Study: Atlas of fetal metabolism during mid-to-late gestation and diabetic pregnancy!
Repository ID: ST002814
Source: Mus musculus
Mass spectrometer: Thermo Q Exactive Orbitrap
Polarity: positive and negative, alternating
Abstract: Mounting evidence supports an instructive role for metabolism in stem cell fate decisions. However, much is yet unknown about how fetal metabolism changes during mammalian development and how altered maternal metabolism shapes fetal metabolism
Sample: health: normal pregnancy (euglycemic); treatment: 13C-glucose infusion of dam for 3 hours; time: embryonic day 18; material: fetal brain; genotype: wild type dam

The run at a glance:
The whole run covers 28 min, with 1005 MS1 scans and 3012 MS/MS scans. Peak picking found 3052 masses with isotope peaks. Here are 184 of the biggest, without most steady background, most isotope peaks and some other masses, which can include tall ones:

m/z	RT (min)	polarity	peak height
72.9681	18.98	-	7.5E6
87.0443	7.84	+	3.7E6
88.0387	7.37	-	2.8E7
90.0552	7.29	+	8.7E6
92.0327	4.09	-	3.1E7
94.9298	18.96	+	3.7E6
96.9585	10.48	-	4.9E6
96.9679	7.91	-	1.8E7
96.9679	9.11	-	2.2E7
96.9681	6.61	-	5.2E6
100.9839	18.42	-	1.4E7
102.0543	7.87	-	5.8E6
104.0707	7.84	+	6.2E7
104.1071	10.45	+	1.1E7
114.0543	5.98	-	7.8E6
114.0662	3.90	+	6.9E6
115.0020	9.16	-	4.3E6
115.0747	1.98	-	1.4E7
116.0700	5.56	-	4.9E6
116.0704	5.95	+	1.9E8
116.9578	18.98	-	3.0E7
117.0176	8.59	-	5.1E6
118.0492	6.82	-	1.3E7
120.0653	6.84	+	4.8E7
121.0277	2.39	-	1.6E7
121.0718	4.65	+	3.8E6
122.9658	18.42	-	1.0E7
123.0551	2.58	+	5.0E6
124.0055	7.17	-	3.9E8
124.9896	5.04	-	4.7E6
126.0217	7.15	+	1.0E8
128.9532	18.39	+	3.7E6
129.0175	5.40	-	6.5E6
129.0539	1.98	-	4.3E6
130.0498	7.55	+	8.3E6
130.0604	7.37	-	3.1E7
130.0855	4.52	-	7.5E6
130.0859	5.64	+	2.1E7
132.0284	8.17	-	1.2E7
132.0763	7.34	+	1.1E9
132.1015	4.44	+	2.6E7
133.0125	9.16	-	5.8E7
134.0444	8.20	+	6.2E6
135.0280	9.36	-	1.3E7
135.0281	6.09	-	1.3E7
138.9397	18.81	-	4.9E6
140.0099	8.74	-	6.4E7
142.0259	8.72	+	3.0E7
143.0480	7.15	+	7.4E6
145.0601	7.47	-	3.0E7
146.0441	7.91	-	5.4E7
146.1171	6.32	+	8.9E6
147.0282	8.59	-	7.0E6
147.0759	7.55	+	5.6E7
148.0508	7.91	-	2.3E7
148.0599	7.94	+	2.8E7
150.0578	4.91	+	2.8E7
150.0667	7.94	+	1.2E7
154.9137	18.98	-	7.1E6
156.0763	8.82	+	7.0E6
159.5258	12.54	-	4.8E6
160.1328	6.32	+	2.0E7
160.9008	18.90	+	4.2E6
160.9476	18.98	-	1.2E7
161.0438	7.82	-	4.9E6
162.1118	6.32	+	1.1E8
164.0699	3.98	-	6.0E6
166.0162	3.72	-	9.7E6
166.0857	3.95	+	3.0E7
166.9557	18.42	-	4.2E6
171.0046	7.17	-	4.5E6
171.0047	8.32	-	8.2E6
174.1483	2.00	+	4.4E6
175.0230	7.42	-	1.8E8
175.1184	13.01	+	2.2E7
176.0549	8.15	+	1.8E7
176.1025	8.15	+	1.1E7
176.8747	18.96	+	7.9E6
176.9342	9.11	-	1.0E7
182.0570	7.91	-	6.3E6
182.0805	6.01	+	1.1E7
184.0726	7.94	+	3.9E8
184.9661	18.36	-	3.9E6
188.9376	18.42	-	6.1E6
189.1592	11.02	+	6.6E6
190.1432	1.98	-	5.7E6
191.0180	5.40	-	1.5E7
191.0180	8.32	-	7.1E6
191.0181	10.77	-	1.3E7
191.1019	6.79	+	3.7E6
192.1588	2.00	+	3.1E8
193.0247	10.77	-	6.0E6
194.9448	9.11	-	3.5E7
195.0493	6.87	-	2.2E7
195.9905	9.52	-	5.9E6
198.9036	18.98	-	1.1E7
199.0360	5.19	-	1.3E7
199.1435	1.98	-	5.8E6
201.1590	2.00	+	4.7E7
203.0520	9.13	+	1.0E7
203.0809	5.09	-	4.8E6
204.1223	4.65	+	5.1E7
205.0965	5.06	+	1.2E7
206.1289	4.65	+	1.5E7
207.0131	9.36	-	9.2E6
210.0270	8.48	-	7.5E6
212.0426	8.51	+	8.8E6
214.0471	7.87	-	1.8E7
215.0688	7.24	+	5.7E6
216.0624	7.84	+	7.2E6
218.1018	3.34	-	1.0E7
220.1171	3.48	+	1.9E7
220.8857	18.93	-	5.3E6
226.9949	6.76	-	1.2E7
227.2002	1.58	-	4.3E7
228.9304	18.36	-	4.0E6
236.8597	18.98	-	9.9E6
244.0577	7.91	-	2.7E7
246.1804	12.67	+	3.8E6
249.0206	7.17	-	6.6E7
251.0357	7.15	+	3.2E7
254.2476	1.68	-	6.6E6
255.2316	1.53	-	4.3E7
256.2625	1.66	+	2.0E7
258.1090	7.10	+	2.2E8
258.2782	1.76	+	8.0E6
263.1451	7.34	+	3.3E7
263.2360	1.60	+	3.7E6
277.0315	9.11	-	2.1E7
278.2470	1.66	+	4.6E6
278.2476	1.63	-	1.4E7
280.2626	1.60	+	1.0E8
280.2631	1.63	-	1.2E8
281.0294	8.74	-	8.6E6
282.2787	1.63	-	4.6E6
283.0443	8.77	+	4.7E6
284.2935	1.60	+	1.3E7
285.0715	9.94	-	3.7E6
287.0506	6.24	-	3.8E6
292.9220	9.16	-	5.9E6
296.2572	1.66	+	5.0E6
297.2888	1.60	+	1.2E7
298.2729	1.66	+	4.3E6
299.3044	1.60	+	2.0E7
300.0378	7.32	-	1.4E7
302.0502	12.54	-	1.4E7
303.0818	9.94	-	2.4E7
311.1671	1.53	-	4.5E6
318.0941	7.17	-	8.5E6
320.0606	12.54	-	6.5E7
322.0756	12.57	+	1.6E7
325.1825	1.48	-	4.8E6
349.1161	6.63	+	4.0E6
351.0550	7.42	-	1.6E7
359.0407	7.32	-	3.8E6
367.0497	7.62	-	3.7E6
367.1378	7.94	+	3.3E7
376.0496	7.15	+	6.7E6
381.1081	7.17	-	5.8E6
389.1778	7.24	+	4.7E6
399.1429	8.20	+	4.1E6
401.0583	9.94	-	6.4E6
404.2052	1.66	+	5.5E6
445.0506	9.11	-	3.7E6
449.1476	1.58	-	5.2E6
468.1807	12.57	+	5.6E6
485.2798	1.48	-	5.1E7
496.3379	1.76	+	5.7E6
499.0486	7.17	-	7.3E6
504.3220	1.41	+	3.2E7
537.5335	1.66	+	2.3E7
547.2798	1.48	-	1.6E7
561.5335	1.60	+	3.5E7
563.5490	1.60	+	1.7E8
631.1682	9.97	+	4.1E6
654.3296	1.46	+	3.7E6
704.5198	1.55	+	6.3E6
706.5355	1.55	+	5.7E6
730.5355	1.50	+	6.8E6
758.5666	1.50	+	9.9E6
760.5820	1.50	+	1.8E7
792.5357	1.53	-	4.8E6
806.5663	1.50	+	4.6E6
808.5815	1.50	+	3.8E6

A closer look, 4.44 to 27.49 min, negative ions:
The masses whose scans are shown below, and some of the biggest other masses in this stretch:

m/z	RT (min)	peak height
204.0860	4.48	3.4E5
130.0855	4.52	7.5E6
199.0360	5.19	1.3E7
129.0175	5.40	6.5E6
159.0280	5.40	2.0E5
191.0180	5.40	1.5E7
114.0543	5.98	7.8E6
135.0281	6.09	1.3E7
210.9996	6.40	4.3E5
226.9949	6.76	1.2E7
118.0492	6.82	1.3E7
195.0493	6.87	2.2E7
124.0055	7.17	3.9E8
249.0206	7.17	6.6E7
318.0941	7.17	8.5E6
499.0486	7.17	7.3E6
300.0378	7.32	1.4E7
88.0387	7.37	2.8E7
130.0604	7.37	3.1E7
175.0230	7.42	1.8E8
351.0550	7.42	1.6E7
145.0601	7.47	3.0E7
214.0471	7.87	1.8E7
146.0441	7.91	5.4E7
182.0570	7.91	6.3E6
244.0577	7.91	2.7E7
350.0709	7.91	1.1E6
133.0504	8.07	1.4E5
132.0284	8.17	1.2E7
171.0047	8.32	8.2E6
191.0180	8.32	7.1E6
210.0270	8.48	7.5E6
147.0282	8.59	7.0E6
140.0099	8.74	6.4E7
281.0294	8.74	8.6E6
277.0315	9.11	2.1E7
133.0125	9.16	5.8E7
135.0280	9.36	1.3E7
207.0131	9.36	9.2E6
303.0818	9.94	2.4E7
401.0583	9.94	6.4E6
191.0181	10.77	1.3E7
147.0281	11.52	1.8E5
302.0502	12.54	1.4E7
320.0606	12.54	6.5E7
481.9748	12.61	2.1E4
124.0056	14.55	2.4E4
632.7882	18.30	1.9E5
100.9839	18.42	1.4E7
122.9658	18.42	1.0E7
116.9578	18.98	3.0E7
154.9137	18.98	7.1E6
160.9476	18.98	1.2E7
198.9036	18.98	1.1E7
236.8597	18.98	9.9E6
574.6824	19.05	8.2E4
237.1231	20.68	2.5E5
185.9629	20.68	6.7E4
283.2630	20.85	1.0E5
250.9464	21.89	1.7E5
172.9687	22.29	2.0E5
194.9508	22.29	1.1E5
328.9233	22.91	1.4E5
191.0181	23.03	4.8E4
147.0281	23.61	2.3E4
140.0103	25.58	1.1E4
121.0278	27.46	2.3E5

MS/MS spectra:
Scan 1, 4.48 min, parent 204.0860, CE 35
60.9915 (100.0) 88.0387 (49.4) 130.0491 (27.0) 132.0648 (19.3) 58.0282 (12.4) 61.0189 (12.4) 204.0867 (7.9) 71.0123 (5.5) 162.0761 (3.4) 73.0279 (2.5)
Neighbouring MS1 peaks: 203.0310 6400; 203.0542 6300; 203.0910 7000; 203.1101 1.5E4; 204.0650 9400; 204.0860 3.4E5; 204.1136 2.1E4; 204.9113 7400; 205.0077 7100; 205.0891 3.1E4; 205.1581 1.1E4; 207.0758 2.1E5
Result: Best ion formula, uncertain: C8H14NO5-. This spectrum alone may not be enough to confirm it. Some main peaks are unassigned, so the spectrum may be mixed.

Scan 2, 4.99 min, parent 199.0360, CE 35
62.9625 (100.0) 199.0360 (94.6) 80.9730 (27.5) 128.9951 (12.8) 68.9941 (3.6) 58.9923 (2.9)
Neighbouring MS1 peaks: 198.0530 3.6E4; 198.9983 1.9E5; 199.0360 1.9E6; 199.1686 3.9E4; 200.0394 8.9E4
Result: Best ion formula, uncertain: C5H12O6P-. Some main peaks are unassigned, so the spectrum may be mixed.

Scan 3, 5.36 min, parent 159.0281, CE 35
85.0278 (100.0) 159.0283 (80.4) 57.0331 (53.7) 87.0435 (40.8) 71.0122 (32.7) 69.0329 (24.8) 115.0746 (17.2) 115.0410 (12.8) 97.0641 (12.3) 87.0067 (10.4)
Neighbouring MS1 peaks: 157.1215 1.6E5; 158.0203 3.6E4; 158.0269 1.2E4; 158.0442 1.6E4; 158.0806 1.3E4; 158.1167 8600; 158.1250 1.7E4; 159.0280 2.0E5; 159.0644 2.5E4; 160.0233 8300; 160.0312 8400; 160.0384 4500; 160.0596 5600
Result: Best ion formula, uncertain: C6H7O5-. This scan alone may not settle the call. Some main peaks are unassigned, so the spectrum may be mixed.

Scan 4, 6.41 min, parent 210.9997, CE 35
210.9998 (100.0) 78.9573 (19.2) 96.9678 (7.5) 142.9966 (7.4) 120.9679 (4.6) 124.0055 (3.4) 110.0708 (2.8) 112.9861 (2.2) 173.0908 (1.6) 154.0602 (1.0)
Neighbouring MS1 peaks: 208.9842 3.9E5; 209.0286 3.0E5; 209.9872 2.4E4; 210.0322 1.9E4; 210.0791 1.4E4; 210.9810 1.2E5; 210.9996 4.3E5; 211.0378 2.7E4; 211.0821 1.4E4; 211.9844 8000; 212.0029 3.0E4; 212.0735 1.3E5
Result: Best ion formula, uncertain: C5H8O7P-. This spectrum alone may not be enough to confirm it.

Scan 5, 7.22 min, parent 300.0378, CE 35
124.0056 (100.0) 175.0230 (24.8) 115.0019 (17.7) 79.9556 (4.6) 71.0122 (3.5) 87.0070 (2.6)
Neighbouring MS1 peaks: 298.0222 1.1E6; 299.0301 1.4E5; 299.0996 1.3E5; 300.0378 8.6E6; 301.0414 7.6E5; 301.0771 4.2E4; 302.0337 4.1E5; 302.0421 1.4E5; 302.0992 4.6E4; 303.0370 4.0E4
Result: Neutral losses: C6H8O6 to 124.0056. Ranked ion formulas (unconfirmed): C11H11ClN3O5-, score 0.20.

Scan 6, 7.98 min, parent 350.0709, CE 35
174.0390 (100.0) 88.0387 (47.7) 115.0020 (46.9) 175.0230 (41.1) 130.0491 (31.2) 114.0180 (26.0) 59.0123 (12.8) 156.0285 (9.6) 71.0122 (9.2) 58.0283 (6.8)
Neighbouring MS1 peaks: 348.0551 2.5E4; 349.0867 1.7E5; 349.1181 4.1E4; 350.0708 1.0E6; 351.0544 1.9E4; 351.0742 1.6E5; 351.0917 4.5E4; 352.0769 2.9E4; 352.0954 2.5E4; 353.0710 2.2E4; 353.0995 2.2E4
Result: Best ion formula, uncertain: C12H16NO11-.

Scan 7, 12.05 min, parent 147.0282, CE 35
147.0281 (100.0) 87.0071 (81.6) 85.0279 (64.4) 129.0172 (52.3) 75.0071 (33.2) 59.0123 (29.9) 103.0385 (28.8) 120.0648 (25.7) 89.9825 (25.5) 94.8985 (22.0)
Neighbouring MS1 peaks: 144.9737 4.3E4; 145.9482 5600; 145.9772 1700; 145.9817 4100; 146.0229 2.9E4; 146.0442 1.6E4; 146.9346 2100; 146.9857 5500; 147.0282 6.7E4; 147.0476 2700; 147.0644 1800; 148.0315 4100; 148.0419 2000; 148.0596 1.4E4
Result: Neutral losses: H2O to 129.0172, CO2 to 103.0385, C2H4O2 to 87.0071.

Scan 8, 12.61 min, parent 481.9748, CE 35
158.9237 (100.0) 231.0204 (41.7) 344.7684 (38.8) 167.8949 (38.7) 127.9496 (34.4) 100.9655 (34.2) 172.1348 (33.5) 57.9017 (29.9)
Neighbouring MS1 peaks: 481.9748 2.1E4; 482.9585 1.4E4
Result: Best ion formula, uncertain: C9H15N3O14P3-. Some main peaks are unassigned, so the spectrum may be mixed.

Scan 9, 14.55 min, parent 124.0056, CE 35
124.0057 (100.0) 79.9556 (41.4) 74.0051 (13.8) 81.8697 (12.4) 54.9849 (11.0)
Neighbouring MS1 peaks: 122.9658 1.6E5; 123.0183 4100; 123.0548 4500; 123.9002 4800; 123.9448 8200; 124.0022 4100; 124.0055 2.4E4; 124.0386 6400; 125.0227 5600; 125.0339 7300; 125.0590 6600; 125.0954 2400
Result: Reads as inorganic or metal-containing ion. The spectrum may be mixed.

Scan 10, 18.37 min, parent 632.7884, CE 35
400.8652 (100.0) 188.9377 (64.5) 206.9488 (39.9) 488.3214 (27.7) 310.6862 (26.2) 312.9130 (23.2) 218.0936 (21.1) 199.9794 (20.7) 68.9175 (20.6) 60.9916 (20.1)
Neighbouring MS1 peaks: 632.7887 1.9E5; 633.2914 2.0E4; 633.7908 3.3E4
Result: Reads as inorganic or metal-containing ion.

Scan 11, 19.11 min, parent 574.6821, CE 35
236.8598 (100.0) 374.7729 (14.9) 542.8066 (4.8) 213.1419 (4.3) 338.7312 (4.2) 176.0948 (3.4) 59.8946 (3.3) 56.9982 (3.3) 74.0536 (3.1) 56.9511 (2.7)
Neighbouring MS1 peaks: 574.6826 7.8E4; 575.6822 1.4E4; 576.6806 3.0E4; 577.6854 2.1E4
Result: Reads as inorganic or metal-containing ion.

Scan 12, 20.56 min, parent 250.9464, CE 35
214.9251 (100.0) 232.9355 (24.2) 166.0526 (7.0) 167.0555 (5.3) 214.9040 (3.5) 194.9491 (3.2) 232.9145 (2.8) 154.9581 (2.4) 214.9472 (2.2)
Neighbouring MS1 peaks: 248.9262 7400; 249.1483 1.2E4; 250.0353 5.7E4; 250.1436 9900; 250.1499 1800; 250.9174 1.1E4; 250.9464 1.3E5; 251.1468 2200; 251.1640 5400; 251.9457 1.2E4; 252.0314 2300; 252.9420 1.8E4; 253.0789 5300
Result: Reads as inorganic or metal-containing ion.

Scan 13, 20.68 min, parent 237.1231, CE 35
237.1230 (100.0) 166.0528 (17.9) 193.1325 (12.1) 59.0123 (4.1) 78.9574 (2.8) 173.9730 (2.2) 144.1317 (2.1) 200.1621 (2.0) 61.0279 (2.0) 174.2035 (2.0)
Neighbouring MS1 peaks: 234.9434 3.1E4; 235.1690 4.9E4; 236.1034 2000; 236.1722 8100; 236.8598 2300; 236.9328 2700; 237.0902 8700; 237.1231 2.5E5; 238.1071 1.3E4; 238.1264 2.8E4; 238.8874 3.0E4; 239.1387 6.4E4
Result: Best ion formula, uncertain: C12H17N2O3-. This scan alone may not settle the call.

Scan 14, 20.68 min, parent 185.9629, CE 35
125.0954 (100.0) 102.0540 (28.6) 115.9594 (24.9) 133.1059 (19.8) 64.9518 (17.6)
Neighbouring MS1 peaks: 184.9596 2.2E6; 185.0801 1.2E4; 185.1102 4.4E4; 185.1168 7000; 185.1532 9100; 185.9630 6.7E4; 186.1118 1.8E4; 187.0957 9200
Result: Reads as inorganic or metal-containing ion. This scan alone may not settle the call.

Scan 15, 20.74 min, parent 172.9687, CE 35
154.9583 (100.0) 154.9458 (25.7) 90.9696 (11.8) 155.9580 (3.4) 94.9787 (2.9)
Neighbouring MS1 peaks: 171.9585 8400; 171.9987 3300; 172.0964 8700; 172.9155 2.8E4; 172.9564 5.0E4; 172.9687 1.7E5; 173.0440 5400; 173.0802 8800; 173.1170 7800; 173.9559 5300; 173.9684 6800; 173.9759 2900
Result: Reads as inorganic or metal-containing ion.

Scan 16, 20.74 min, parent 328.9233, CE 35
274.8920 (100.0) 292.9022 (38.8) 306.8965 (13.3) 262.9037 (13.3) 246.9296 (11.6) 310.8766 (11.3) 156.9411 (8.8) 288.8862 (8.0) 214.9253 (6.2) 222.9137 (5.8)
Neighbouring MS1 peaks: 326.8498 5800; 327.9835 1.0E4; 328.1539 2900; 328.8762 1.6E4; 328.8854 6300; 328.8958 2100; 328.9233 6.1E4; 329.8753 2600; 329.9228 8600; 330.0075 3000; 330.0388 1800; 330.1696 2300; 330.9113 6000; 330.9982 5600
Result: Reads as inorganic or metal-containing ion.

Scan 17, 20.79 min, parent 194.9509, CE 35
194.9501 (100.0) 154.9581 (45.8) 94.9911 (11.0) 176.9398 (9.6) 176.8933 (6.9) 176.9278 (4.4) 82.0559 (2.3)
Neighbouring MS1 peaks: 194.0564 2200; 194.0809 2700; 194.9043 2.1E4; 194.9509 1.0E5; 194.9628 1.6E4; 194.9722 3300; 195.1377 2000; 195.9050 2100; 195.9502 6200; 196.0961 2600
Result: Reads as inorganic or metal-containing ion.

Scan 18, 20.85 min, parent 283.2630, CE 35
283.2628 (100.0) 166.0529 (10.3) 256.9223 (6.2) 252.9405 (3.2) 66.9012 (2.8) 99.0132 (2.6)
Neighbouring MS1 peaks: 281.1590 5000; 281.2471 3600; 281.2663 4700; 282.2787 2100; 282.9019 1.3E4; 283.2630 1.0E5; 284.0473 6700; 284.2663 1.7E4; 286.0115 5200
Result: Ion formula C18H35O2-; adduct and structure open.

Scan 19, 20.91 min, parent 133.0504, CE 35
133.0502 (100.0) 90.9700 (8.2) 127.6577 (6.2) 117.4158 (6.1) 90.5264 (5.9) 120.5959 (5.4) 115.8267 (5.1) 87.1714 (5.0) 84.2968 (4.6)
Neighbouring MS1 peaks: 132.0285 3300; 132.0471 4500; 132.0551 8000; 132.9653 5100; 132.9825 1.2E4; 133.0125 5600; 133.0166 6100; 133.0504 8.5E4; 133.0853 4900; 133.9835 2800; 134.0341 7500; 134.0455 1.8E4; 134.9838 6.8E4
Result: Best ion formula, uncertain: C5H9O4-. This scan alone may not settle the call.

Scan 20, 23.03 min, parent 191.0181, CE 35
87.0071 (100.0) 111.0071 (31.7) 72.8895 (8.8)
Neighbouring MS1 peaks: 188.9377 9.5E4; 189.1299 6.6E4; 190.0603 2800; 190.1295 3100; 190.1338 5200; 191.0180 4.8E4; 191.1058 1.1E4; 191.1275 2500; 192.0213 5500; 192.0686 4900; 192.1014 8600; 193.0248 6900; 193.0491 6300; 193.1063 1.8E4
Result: Ion formula C6H7O7-; adduct and structure open. This scan alone may not settle the call. Some main peaks are unassigned, so the spectrum may be mixed.

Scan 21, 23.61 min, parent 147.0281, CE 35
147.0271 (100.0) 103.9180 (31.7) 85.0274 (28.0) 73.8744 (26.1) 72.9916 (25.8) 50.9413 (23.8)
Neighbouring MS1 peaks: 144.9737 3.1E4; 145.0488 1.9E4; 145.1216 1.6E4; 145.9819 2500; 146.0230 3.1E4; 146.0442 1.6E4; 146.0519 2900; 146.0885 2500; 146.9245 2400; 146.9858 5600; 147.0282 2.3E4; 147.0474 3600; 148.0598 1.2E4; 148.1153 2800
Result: Reads as inorganic or metal-containing ion.

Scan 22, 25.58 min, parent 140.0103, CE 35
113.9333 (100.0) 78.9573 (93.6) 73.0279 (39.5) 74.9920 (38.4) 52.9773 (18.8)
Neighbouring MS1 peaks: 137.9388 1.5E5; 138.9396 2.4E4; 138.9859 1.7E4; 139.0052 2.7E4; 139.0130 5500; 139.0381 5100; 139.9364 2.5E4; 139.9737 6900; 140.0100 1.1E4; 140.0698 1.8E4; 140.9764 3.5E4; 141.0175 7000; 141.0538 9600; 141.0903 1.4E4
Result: Reads as inorganic or metal-containing ion. The spectrum may be mixed.

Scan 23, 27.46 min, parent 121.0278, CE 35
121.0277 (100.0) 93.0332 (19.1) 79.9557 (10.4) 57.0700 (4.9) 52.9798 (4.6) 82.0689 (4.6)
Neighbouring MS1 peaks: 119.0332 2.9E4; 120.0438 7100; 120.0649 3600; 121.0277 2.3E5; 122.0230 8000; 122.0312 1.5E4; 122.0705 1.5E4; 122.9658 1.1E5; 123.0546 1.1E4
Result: Neutral losses: CO to 93.0332.

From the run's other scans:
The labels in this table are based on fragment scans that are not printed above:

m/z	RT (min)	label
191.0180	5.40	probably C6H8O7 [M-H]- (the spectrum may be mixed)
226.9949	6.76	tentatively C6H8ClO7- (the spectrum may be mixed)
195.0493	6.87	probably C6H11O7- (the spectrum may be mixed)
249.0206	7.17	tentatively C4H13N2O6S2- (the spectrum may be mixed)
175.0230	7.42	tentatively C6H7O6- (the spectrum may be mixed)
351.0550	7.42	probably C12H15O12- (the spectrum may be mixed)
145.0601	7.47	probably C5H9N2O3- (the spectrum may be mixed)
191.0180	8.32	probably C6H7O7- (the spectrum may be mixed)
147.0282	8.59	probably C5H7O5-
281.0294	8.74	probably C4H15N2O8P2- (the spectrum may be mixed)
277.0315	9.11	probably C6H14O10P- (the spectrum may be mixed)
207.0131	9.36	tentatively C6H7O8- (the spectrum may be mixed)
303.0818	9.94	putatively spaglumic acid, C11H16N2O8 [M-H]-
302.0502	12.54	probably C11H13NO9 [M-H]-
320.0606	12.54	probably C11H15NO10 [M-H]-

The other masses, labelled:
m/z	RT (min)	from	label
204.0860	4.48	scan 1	tentatively C8H14NO5- (the spectrum may be mixed)
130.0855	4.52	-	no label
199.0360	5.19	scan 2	tentatively C5H12O6P- (the spectrum may be mixed)
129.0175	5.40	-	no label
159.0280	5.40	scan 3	tentatively C6H7O5- (the spectrum may be mixed)
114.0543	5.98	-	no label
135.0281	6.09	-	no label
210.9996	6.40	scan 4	tentatively C5H8O7P-
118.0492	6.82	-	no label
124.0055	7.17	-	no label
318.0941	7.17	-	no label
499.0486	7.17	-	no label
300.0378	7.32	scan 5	no label
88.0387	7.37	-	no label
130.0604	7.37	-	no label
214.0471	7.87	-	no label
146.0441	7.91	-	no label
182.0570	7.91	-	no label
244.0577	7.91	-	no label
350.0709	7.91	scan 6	tentatively C12H16NO11-
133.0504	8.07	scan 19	tentatively C5H9O4-
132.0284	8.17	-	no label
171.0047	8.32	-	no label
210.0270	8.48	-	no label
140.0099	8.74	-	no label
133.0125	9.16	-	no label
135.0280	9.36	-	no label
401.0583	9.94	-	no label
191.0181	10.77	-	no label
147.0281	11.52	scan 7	no label
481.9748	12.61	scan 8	tentatively C9H15N3O14P3- (the spectrum may be mixed)
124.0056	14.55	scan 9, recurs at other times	probably an inorganic or metal-containing ion (perhaps background, or a peak's tail)
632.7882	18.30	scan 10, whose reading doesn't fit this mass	no label
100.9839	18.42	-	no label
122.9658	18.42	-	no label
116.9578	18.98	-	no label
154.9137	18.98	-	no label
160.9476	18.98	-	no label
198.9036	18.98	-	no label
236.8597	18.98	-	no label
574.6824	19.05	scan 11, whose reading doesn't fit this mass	no label
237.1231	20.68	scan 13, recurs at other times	tentatively C12H17N2O3- (perhaps background, or a peak's tail)
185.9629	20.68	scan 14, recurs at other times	probably an inorganic or metal-containing ion (perhaps background, or a peak's tail)
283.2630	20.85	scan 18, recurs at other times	probably C18H35O2- (perhaps background, or a peak's tail)
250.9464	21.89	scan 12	probably an inorganic or metal-containing ion
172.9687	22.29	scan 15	probably an inorganic or metal-containing ion
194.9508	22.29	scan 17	probably an inorganic or metal-containing ion
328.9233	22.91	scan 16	probably an inorganic or metal-containing ion
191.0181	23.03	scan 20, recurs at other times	probably C6H7O7- (the spectrum may be mixed) (perhaps background, or a peak's tail)
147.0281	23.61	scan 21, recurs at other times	probably an inorganic or metal-containing ion (perhaps background, or a peak's tail)
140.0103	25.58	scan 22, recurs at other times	probably an inorganic or metal-containing ion (perhaps background, or a peak's tail)
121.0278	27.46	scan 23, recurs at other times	no label (perhaps background, or a peak's tail)